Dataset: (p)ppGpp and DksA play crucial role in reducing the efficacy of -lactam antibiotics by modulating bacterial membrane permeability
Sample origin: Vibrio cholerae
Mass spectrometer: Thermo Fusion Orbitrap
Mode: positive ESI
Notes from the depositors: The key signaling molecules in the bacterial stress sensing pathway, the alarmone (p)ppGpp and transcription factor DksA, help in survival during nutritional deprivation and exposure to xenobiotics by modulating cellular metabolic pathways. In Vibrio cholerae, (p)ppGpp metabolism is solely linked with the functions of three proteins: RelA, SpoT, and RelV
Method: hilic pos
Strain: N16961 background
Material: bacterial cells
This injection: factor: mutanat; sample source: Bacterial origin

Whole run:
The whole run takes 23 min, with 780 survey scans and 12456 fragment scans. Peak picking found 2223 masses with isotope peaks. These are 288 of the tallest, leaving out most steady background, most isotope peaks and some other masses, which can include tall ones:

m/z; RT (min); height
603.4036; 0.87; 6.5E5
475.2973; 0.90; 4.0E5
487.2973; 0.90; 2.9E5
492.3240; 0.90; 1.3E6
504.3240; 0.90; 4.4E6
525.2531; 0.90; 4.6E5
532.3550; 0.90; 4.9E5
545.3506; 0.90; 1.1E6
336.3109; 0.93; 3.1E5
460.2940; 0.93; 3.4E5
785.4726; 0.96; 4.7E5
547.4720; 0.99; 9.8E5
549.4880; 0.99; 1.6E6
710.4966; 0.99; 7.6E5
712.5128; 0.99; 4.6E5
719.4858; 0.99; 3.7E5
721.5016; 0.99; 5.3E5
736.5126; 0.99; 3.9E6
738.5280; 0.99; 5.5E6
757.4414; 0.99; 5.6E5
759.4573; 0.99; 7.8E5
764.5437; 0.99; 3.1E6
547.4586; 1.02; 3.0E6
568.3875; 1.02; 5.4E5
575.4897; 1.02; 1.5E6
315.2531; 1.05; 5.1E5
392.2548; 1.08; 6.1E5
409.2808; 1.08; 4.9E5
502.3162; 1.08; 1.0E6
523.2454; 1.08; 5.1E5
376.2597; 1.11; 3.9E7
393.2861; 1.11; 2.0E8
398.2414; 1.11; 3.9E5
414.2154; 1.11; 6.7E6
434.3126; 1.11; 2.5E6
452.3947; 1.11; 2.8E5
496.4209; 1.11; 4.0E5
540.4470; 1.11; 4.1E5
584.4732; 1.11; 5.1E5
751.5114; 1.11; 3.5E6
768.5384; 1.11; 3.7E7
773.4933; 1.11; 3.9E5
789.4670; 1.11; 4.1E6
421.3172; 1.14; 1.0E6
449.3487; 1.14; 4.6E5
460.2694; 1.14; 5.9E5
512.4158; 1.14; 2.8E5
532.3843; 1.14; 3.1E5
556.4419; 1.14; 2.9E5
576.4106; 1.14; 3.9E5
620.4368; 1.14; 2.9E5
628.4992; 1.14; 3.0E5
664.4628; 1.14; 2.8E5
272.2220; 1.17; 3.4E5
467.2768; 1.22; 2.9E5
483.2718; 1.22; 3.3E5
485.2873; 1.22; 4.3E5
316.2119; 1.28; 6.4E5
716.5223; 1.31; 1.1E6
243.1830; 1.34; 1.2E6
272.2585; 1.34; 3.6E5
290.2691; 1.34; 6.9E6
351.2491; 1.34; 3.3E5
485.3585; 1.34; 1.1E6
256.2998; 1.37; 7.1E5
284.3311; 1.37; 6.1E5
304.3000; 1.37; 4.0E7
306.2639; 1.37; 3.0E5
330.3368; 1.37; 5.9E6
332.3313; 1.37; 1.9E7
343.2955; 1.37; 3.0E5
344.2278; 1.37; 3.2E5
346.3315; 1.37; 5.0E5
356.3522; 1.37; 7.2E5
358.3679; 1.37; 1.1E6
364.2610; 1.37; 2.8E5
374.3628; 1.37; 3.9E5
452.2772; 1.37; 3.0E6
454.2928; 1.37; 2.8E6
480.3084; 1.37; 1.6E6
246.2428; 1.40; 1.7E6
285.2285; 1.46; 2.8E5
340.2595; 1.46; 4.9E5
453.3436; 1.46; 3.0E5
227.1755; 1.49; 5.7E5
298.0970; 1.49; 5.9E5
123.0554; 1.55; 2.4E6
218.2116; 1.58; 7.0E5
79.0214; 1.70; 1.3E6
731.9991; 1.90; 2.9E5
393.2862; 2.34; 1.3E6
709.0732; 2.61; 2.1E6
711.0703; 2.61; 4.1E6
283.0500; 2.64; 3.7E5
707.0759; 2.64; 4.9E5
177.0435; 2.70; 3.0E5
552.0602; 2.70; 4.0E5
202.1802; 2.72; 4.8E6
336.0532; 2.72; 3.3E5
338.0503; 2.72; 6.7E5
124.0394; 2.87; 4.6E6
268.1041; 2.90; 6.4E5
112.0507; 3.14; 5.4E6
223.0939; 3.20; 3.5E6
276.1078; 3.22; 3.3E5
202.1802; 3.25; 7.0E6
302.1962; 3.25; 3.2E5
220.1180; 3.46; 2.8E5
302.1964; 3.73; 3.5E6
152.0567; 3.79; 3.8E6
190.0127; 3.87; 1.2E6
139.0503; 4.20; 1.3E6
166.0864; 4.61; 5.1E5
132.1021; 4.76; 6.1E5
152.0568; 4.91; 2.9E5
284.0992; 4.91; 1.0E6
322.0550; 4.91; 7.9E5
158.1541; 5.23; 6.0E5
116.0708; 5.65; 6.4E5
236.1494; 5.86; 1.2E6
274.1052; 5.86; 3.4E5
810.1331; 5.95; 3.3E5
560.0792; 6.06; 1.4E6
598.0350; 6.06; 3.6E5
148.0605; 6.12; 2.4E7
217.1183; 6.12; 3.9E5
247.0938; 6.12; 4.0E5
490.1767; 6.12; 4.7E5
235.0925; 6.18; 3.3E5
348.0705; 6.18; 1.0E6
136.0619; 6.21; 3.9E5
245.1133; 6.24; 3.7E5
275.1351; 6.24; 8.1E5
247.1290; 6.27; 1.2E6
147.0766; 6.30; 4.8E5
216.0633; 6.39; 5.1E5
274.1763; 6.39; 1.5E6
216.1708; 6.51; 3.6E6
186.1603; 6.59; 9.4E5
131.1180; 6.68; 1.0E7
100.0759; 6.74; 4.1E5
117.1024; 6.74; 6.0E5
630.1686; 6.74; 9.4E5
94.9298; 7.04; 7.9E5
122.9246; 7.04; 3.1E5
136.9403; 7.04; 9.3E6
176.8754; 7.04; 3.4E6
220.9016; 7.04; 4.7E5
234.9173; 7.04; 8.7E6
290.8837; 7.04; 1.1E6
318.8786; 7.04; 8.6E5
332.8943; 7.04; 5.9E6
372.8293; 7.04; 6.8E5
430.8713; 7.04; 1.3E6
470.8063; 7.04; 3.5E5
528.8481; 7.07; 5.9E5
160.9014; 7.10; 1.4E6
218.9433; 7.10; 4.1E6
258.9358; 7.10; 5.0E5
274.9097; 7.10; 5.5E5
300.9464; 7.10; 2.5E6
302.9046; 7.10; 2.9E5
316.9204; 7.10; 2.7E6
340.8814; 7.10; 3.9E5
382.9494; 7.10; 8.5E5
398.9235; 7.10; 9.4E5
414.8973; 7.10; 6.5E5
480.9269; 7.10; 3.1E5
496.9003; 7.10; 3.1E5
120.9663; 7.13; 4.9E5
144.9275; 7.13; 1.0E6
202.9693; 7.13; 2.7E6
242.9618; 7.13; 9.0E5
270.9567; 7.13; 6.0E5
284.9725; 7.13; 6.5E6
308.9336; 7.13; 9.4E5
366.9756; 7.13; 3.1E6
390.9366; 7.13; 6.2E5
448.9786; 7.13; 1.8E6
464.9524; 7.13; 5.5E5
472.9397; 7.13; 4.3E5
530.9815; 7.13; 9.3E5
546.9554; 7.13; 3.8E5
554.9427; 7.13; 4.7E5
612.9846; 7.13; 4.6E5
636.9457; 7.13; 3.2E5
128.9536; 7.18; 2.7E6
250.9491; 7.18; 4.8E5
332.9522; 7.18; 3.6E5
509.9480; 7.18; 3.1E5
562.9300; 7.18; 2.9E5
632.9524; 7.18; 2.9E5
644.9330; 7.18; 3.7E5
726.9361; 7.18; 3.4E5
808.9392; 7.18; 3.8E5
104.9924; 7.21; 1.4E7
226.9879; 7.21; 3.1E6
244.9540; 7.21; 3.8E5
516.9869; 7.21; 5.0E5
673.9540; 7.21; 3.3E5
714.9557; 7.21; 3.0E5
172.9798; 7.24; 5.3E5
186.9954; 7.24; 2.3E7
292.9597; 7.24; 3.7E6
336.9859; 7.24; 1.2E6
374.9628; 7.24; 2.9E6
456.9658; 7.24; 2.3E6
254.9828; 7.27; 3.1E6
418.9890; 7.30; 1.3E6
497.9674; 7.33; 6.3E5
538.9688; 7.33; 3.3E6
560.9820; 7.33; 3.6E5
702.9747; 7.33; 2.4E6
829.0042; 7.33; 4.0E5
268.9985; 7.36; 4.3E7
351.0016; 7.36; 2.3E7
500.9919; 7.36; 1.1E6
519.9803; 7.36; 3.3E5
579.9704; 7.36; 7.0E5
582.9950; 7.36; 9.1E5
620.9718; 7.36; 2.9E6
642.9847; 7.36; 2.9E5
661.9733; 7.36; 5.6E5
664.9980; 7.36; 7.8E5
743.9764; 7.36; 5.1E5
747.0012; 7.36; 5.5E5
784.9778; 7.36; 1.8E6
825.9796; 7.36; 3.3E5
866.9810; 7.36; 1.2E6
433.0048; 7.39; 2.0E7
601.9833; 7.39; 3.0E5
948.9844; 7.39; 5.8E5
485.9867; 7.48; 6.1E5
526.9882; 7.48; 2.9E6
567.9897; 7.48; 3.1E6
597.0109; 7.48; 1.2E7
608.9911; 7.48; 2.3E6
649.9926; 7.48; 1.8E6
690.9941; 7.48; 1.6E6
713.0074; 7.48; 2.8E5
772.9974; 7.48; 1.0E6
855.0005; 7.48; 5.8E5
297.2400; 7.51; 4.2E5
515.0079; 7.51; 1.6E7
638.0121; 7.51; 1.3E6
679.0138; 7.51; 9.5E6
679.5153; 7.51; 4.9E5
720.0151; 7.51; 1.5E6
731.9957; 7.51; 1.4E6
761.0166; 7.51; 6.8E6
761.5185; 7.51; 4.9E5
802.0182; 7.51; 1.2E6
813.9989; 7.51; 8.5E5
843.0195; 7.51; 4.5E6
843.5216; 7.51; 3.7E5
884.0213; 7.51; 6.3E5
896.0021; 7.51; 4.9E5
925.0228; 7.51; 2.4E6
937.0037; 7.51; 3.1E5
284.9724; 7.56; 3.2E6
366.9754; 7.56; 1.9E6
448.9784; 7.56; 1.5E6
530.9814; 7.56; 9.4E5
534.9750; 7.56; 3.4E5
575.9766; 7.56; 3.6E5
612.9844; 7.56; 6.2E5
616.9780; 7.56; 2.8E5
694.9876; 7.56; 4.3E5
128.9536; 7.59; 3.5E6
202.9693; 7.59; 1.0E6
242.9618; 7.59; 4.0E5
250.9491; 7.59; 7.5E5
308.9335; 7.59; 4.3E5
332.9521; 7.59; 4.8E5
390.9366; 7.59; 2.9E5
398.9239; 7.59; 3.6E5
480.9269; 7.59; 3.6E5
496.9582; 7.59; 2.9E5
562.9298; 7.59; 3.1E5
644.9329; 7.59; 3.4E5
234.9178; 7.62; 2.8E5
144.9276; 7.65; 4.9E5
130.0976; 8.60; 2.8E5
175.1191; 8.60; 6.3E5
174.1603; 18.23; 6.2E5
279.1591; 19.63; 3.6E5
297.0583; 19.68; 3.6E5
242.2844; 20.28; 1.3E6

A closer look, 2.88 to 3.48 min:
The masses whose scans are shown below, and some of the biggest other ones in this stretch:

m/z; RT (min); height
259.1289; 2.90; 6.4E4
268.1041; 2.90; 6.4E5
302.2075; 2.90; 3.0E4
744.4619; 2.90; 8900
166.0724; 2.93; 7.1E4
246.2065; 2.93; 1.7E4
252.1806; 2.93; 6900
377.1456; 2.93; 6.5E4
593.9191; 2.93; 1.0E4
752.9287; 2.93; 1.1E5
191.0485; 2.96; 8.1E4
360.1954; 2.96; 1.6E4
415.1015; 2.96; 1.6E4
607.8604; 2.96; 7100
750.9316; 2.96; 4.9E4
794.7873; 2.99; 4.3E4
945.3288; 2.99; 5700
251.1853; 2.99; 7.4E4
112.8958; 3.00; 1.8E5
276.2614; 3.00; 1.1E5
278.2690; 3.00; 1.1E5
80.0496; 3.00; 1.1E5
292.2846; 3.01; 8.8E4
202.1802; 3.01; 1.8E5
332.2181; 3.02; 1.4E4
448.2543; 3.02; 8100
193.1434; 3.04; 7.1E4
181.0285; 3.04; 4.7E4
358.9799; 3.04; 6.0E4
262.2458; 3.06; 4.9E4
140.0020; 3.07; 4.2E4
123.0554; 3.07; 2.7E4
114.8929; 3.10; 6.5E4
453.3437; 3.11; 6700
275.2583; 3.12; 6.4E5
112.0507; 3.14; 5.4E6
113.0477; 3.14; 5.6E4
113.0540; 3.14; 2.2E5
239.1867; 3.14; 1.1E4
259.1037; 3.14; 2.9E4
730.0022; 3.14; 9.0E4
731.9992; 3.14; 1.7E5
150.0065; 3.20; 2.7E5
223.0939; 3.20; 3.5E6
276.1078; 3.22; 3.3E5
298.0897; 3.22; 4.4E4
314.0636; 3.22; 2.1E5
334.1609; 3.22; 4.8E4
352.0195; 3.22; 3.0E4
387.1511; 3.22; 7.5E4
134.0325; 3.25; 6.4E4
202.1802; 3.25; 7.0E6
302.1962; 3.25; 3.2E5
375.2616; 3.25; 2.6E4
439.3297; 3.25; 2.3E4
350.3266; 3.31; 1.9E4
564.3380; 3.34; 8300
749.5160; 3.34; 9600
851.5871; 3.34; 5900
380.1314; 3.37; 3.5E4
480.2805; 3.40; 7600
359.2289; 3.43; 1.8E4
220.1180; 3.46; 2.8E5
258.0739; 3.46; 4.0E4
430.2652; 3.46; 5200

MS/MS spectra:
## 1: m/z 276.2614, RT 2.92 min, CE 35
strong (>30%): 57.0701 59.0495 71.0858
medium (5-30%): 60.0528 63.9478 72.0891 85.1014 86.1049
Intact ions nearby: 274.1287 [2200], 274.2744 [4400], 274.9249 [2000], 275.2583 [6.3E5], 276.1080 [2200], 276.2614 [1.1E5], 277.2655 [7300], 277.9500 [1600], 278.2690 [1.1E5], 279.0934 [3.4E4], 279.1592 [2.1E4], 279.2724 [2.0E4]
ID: Likely formula C16H34O3 ([M+H]+, ion C16H35O3+). The selected precursor is its M+1 isotope peak.

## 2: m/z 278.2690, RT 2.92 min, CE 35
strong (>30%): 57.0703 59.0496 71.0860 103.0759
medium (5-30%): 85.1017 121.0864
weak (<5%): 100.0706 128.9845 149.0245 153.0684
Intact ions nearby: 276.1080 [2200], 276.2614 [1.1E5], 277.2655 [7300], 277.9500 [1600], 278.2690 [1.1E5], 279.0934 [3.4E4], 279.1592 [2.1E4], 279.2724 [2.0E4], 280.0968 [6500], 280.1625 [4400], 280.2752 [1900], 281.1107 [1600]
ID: [M+NH4]+ of C15H32O3; a weak lead is 1-[2-(2-methoxyethoxy)ethoxy]decane, CCCCCCCCCCOCCOCCOC or something close to it.
Peak assignments:
57.0703 C4H9+
59.0496 C3H7O+
71.0860 C5H11+
85.1017 C6H13+
103.0759 C5H11O2+
121.0864 C5H13O3+ loss of C10H23N

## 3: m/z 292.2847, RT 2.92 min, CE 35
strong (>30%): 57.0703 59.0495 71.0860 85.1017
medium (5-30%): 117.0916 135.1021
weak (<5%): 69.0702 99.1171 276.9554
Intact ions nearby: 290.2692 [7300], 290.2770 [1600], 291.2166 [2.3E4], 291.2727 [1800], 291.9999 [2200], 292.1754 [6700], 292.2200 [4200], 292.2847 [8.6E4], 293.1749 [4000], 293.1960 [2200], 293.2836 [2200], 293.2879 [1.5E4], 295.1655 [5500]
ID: Likely formula C16H34O3 ([M+NH4]+, ion C16H38NO3+).
Peak assignments:
57.0703 C4H9+
59.0495 C3H7O+
71.0860 C5H11+
85.1017 C6H13+
117.0916 C6H13O2+
135.1021 C6H15O3+ loss of C10H23N

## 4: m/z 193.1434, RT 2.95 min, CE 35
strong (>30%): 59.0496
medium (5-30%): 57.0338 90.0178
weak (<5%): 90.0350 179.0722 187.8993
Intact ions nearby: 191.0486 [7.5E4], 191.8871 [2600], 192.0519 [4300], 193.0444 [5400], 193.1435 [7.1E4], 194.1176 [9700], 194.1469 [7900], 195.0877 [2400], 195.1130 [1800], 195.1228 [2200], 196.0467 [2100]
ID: The ion is C9H21O4+.
Peak assignments:
57.0338 C3H5O+
59.0496 C3H7O+ loss of C6H14O3
Ranked candidates for C9H20O4 [M+H]+:
2-[2-(2-hydroxypropoxy)propoxy]propan-1-ol, CC(O)COC(C)COC(C)CO (0.26)
3-[3-(3-hydroxypropoxy)propoxy]propan-1-ol, OCCCOCCCOCCCO (0.11)
CC(CO)OCCCOCCCO (in silico) (0.04)
other (0.59)

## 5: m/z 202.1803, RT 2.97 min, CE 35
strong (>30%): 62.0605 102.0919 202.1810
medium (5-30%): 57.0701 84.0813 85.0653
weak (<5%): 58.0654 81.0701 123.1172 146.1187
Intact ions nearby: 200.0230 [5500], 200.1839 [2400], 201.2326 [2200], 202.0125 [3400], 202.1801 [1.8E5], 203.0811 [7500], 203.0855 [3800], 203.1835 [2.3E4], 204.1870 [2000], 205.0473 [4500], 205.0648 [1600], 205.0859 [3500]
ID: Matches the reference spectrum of 4-Hydroxy-1-(2-hydroxyethyl)-2,2,6,6-tetramethylpiperidine. Formula C11H23NO2, ion [M+H]+, structure CC1(C)CC(O)CC(C)(C)N1CCO.
Peak assignments:
57.0701 C4H9+ loss of C7H15NO2
58.0654 C3H8N+ loss of C8H16O2
62.0605 C2H8NO+ loss of C9H16O
81.0701 C6H9+
84.0813 C5H10N+ tetrahydropyridinium (piperidine type)
85.0653 C5H9O+ loss of C6H15NO
102.0919 C5H12NO+ loss of C6H12O
123.1172 C9H15+
146.1187 C7H16NO2+ loss of C4H8
202.1810 precursor

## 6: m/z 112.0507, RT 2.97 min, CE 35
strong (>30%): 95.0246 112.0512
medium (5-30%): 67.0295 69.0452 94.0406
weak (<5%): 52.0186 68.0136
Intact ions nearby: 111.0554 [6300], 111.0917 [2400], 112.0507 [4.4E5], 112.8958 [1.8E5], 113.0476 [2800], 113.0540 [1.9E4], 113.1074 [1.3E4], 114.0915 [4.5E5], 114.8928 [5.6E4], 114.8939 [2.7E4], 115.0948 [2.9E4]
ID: Cytosine, C4H5N3O, [M+H]+, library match (level 2). SMILES c1cnc(O)[nH]c1=N.
Peak assignments:
52.0186 C3H2N+ loss of CH4N2O
67.0295 C3H3N2+ loss of CH3NO
68.0136 C3H2NO+ loss of CH4N2
69.0452 C3H5N2+ loss of HNCO
94.0406 C4H4N3+ loss of H2O
95.0246 C4H3N2O+ loss of NH3
112.0512 precursor

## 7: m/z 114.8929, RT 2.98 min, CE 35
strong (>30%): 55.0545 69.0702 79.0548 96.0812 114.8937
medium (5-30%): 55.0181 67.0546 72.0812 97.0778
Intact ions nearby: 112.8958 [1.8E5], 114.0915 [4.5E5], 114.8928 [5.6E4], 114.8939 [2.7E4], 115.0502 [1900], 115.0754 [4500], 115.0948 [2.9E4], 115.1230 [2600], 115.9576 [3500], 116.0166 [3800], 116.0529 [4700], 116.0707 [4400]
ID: No annotation. The spectrum may be mixed.

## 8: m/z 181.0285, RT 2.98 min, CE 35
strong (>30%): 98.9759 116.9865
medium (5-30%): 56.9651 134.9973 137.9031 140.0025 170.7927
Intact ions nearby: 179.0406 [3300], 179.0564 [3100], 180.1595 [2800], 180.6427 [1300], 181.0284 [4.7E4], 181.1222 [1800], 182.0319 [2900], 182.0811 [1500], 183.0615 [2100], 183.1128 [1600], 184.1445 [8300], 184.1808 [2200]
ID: Reads as inorganic or metal-containing ion.

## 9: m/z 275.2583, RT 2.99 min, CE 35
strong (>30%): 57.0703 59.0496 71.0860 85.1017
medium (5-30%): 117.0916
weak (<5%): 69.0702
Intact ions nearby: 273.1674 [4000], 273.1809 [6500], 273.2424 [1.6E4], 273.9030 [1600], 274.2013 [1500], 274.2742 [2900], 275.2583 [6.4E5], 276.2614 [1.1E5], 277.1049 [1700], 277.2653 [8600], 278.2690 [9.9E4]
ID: Likely formula C16H34O3 ([M+H]+, ion C16H35O3+).
Peak assignments:
57.0703 C4H9+
59.0496 C3H7O+
69.0702 C5H9+
71.0860 C5H11+
85.1017 C6H13+ loss of C10H22O3
117.0916 C6H13O2+ loss of C10H22O
Ranked candidates for C16H34O3 [M+H]+:
1-(1-decoxypropan-2-yloxy)propan-2-ol, CCCCCCCCCCOCC(C)OCC(C)O (0.11)
CC(C)CCCC(C)CCOCC(C)OCC(C)O (in silico) (0.08)
other (0.81)

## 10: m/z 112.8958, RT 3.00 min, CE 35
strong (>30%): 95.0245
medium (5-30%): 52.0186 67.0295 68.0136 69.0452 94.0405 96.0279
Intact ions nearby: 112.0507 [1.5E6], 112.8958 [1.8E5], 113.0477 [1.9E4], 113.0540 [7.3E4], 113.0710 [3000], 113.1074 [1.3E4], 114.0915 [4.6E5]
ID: No confident match or formula.

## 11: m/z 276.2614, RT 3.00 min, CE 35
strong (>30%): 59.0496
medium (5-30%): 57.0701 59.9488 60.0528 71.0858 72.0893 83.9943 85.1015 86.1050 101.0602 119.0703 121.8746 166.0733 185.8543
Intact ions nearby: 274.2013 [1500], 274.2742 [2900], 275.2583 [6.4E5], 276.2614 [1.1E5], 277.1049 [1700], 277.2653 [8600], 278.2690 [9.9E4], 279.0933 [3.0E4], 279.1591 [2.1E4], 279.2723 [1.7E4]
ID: Likely formula C16H34O3 ([M+H]+, ion C16H35O3+). The selected precursor is its M+1 isotope peak.

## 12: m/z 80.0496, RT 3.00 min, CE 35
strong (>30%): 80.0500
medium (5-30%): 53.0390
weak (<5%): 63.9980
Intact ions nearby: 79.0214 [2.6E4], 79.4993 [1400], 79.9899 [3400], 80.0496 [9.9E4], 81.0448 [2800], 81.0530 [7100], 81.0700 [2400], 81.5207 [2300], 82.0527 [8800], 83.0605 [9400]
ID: The ion is C5H6N+. May be an in-source fragment.
Peak assignments:
53.0390 C4H5+ loss of HCN
80.0500 precursor

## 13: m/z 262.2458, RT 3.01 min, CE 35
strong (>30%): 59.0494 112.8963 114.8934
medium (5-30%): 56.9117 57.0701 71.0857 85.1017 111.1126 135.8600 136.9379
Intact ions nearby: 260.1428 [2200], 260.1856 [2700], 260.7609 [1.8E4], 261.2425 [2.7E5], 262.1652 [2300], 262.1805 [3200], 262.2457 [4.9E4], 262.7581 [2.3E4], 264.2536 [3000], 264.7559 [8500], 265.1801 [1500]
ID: The ion is C15H33O3+. The selected precursor is its M+1 isotope peak.

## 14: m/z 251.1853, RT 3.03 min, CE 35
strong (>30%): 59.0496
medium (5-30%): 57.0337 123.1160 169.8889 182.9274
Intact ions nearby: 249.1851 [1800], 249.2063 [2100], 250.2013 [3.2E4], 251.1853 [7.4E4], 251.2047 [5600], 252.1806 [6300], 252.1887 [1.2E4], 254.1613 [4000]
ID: Likely Tetrapropylene glycol, CC(O)COC(C)COC(C)COC(C)CO (C12H26O5, [M+H]+).
Peak assignments:
57.0337 C3H5O+
59.0496 C3H7O+ loss of C9H20O4
Ranked candidates for C12H26O5 [M+H]+:
Tetrapropylene glycol, CC(O)COC(C)COC(C)COC(C)CO (0.71)
CC(O)COC(C)COCC(C)OCC(C)O (0.06)
CCC(O)OC(C)COCC(C)OC(O)CC (0.03)
other (0.20)

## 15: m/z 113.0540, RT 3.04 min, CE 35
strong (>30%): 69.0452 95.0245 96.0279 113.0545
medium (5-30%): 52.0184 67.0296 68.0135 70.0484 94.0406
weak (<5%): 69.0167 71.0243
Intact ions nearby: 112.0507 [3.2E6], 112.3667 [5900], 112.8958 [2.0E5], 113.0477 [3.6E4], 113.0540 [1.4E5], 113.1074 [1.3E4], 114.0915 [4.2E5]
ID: Likely Cytosine, N=c1ccnc(O)[nH]1 (C4H5N3O, [M+H]+). Likely class: Diazines. The selected precursor is its M+1 isotope peak. The spectrum may be mixed.

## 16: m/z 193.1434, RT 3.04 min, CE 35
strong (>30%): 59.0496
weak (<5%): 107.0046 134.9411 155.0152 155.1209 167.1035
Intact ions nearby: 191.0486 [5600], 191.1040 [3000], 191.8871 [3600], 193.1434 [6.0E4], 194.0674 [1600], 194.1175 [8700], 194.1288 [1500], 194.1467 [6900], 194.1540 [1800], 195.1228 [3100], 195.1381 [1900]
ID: Tentative composition C9H21O4+.
Peak assignments:
59.0496 C3H7O+ loss of C6H14O3

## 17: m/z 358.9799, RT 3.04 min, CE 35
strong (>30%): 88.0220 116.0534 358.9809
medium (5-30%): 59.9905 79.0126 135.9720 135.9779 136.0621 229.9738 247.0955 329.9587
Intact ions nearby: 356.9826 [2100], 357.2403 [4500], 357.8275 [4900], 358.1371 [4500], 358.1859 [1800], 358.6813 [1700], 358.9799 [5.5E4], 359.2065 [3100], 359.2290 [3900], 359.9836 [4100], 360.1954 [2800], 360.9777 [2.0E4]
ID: Probably not a sample metabolite as such: aluminium adduct ion, AlC15H8O7S+.

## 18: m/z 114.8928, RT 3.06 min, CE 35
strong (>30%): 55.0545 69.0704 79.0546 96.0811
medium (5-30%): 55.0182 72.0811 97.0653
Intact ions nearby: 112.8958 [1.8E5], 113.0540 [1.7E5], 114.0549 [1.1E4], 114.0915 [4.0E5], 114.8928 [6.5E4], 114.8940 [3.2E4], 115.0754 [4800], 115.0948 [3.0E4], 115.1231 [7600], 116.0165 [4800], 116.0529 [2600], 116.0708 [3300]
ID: No annotation. The spectrum may be mixed.

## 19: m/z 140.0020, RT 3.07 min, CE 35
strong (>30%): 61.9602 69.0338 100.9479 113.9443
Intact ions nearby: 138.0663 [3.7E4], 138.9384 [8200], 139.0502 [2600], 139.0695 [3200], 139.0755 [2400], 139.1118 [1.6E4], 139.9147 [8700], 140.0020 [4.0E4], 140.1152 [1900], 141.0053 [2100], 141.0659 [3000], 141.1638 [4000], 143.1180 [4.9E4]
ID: Reads as inorganic or metal-containing ion.

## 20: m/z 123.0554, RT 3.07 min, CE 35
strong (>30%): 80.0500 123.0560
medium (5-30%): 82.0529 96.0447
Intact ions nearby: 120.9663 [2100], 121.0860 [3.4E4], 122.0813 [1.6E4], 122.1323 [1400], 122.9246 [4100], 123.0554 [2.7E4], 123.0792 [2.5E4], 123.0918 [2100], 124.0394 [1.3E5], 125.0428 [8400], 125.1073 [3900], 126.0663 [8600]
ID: Tentatively Nicotinamide, NC(=O)c1cccnc1 (C6H6N2O, [M+H]+). The spectrum may be mixed.
Peak assignments:
80.0500 C5H6N+ loss of HNCO
96.0447 C5H6NO+ loss of HCN
123.0560 precursor
Ranked candidates for C6H6N2O [M+H]+:
Nicotinamide, NC(=O)c1cccnc1 (0.51)
Isonicotinamide, NC(=O)c1ccncc1 (0.20)
other (0.29)

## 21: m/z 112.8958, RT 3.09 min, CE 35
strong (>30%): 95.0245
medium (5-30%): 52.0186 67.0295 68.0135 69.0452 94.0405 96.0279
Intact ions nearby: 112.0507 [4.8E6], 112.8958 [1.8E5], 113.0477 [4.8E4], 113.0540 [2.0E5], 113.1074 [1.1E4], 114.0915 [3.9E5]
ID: No confident match or formula. The spectrum may be mixed.

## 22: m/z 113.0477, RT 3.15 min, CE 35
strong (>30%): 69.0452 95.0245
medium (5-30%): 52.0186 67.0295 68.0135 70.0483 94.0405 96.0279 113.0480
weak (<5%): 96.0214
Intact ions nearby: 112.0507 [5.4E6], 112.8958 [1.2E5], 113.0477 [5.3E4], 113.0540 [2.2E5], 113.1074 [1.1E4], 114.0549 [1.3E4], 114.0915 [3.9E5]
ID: Not annotated. The spectrum may be mixed.

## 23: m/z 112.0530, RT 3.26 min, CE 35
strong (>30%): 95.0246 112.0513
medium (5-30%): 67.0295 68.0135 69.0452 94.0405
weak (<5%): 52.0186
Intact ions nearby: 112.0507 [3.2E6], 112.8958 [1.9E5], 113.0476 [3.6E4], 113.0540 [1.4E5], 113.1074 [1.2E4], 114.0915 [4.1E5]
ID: Unassigned.

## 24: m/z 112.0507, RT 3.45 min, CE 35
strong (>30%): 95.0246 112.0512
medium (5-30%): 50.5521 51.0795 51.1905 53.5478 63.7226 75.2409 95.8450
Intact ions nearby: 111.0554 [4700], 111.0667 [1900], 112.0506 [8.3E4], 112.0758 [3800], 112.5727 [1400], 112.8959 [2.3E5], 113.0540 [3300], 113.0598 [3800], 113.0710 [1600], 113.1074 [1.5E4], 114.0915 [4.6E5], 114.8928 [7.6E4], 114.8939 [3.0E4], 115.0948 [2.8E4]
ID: Likely formula C4H5N3O ([M+H]+, ion C4H6N3O+). A better scan would help confirm this.
Peak assignments:
95.0246 C4H3N2O+ loss of NH3
112.0512 precursor
Ranked candidates for C4H5N3O [M+H]+:
Cytosine, N=c1ccnc(O)[nH]1 (0.32)
3-oxa-1-azabicyclo[3.1.0]hexane-2,4-diimine, N=C1OC(=N)N2CC12 (0.04)
4-methanimidoyl-1,3-dihydroimidazol-2-one, N=Cc1c[nH]c(=O)[nH]1 (0.03)
other (0.61)

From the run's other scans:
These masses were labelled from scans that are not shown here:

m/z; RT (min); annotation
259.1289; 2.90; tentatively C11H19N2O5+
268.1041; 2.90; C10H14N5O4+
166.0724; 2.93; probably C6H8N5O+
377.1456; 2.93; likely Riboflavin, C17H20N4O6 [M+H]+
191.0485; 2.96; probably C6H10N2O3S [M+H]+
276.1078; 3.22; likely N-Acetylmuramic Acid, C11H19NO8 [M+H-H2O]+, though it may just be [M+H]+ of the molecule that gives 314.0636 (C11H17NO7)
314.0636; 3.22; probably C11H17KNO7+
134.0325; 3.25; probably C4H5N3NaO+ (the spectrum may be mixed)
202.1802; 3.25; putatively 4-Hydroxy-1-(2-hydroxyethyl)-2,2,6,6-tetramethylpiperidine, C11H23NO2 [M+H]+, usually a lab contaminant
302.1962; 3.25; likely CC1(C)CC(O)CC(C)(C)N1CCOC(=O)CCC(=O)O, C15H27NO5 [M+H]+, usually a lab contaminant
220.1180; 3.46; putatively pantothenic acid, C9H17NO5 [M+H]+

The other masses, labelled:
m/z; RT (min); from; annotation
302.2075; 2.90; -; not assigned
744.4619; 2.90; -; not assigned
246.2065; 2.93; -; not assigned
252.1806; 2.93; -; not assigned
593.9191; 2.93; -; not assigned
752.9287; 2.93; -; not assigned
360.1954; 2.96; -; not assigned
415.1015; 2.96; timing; probably [M+K]+ of the molecule that gives 377.1456 (likely Riboflavin)
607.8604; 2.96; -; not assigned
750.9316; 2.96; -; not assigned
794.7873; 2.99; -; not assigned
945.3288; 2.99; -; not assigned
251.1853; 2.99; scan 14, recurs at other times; likely Tetrapropylene glycol, C12H26O5 [M+H]+, usually a lab contaminant (perhaps background, or a peak's tail)
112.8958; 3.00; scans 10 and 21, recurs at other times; not assigned (perhaps background, or a peak's tail)
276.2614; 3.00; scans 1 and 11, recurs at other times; perhaps an isotope peak of C16H35O3+ (perhaps background, or a peak's tail)
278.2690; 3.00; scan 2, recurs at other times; tentatively 1-[2-(2-methoxyethoxy)ethoxy]decane or an isomer, C15H32O3 [M+NH4]+, usually a lab contaminant (perhaps background, or a peak's tail)
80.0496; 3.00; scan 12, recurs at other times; C5H6N+ (perhaps background, or a peak's tail)
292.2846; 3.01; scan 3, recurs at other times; probably C16H34O3 [M+NH4]+ (perhaps background, or a peak's tail)
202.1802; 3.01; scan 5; putatively 4-Hydroxy-1-(2-hydroxyethyl)-2,2,6,6-tetramethylpiperidine, C11H23NO2 [M+H]+, usually a lab contaminant
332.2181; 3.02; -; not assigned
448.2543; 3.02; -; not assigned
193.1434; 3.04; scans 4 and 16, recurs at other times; C9H21O4+ (perhaps background, or a peak's tail)
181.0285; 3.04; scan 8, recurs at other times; probably an inorganic or metal-containing ion (perhaps background, or a peak's tail)
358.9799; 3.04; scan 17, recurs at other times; probably an aluminium adduct ion (perhaps background, or a peak's tail)
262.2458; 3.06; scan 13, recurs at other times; perhaps an isotope peak of C15H33O3+ (perhaps background, or a peak's tail)
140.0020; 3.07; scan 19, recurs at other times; probably an inorganic or metal-containing ion (perhaps background, or a peak's tail)
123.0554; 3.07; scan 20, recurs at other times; tentatively Nicotinamide, C6H6N2O [M+H]+ (the spectrum may be mixed) (perhaps background, or a peak's tail)
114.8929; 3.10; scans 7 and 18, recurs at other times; not assigned (perhaps background, or a peak's tail)
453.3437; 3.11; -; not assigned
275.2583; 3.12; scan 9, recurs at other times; probably C16H34O3 [M+H]+ (perhaps background, or a peak's tail)
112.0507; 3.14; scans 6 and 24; putatively Cytosine, C4H5N3O [M+H]+
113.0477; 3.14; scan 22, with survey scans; probably an isotope peak of 112.0507
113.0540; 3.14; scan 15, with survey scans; probably an isotope peak of 112.0507
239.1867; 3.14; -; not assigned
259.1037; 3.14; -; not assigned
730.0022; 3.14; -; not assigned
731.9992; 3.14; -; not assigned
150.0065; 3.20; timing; probably [M+K]+ of the molecule that gives 112.0507 (putatively Cytosine)
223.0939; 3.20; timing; probably [2M+H]+ of the molecule that gives 112.0507 (putatively Cytosine)
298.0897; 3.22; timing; probably [M+Na]+ of the molecule that gives 314.0636 (C11H17NO7)
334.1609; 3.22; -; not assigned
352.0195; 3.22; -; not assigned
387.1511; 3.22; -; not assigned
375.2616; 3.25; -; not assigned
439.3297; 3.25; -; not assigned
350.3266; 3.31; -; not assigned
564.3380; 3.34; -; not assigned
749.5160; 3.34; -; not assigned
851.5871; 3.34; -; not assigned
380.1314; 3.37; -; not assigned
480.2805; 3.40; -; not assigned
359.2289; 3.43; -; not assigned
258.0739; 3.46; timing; probably [M+K]+ of the molecule that gives 220.1180 (putatively pantothenic acid)
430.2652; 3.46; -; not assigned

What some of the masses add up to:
- At 2.93 min, 2 masses probably come from one molecule, likely Riboflavin (C17H20N4O6): 377.1456 [M+H]+ and 415.1015 [M+K]+.
- At 3.14 min, 3 masses probably come from one molecule, putatively Cytosine (C4H5N3O): 112.0507 [M+H]+, 150.0065 [M+K]+ and 223.0939 [2M+H]+.
- At 3.22 min, 2 masses probably come from one molecule, C11H17NO7: 314.0636 [M+K]+ and 298.0897 [M+Na]+.
- At 3.46 min, 2 masses probably come from one molecule, putatively pantothenic acid (C9H17NO5): 220.1180 [M+H]+ and 258.0739 [M+K]+.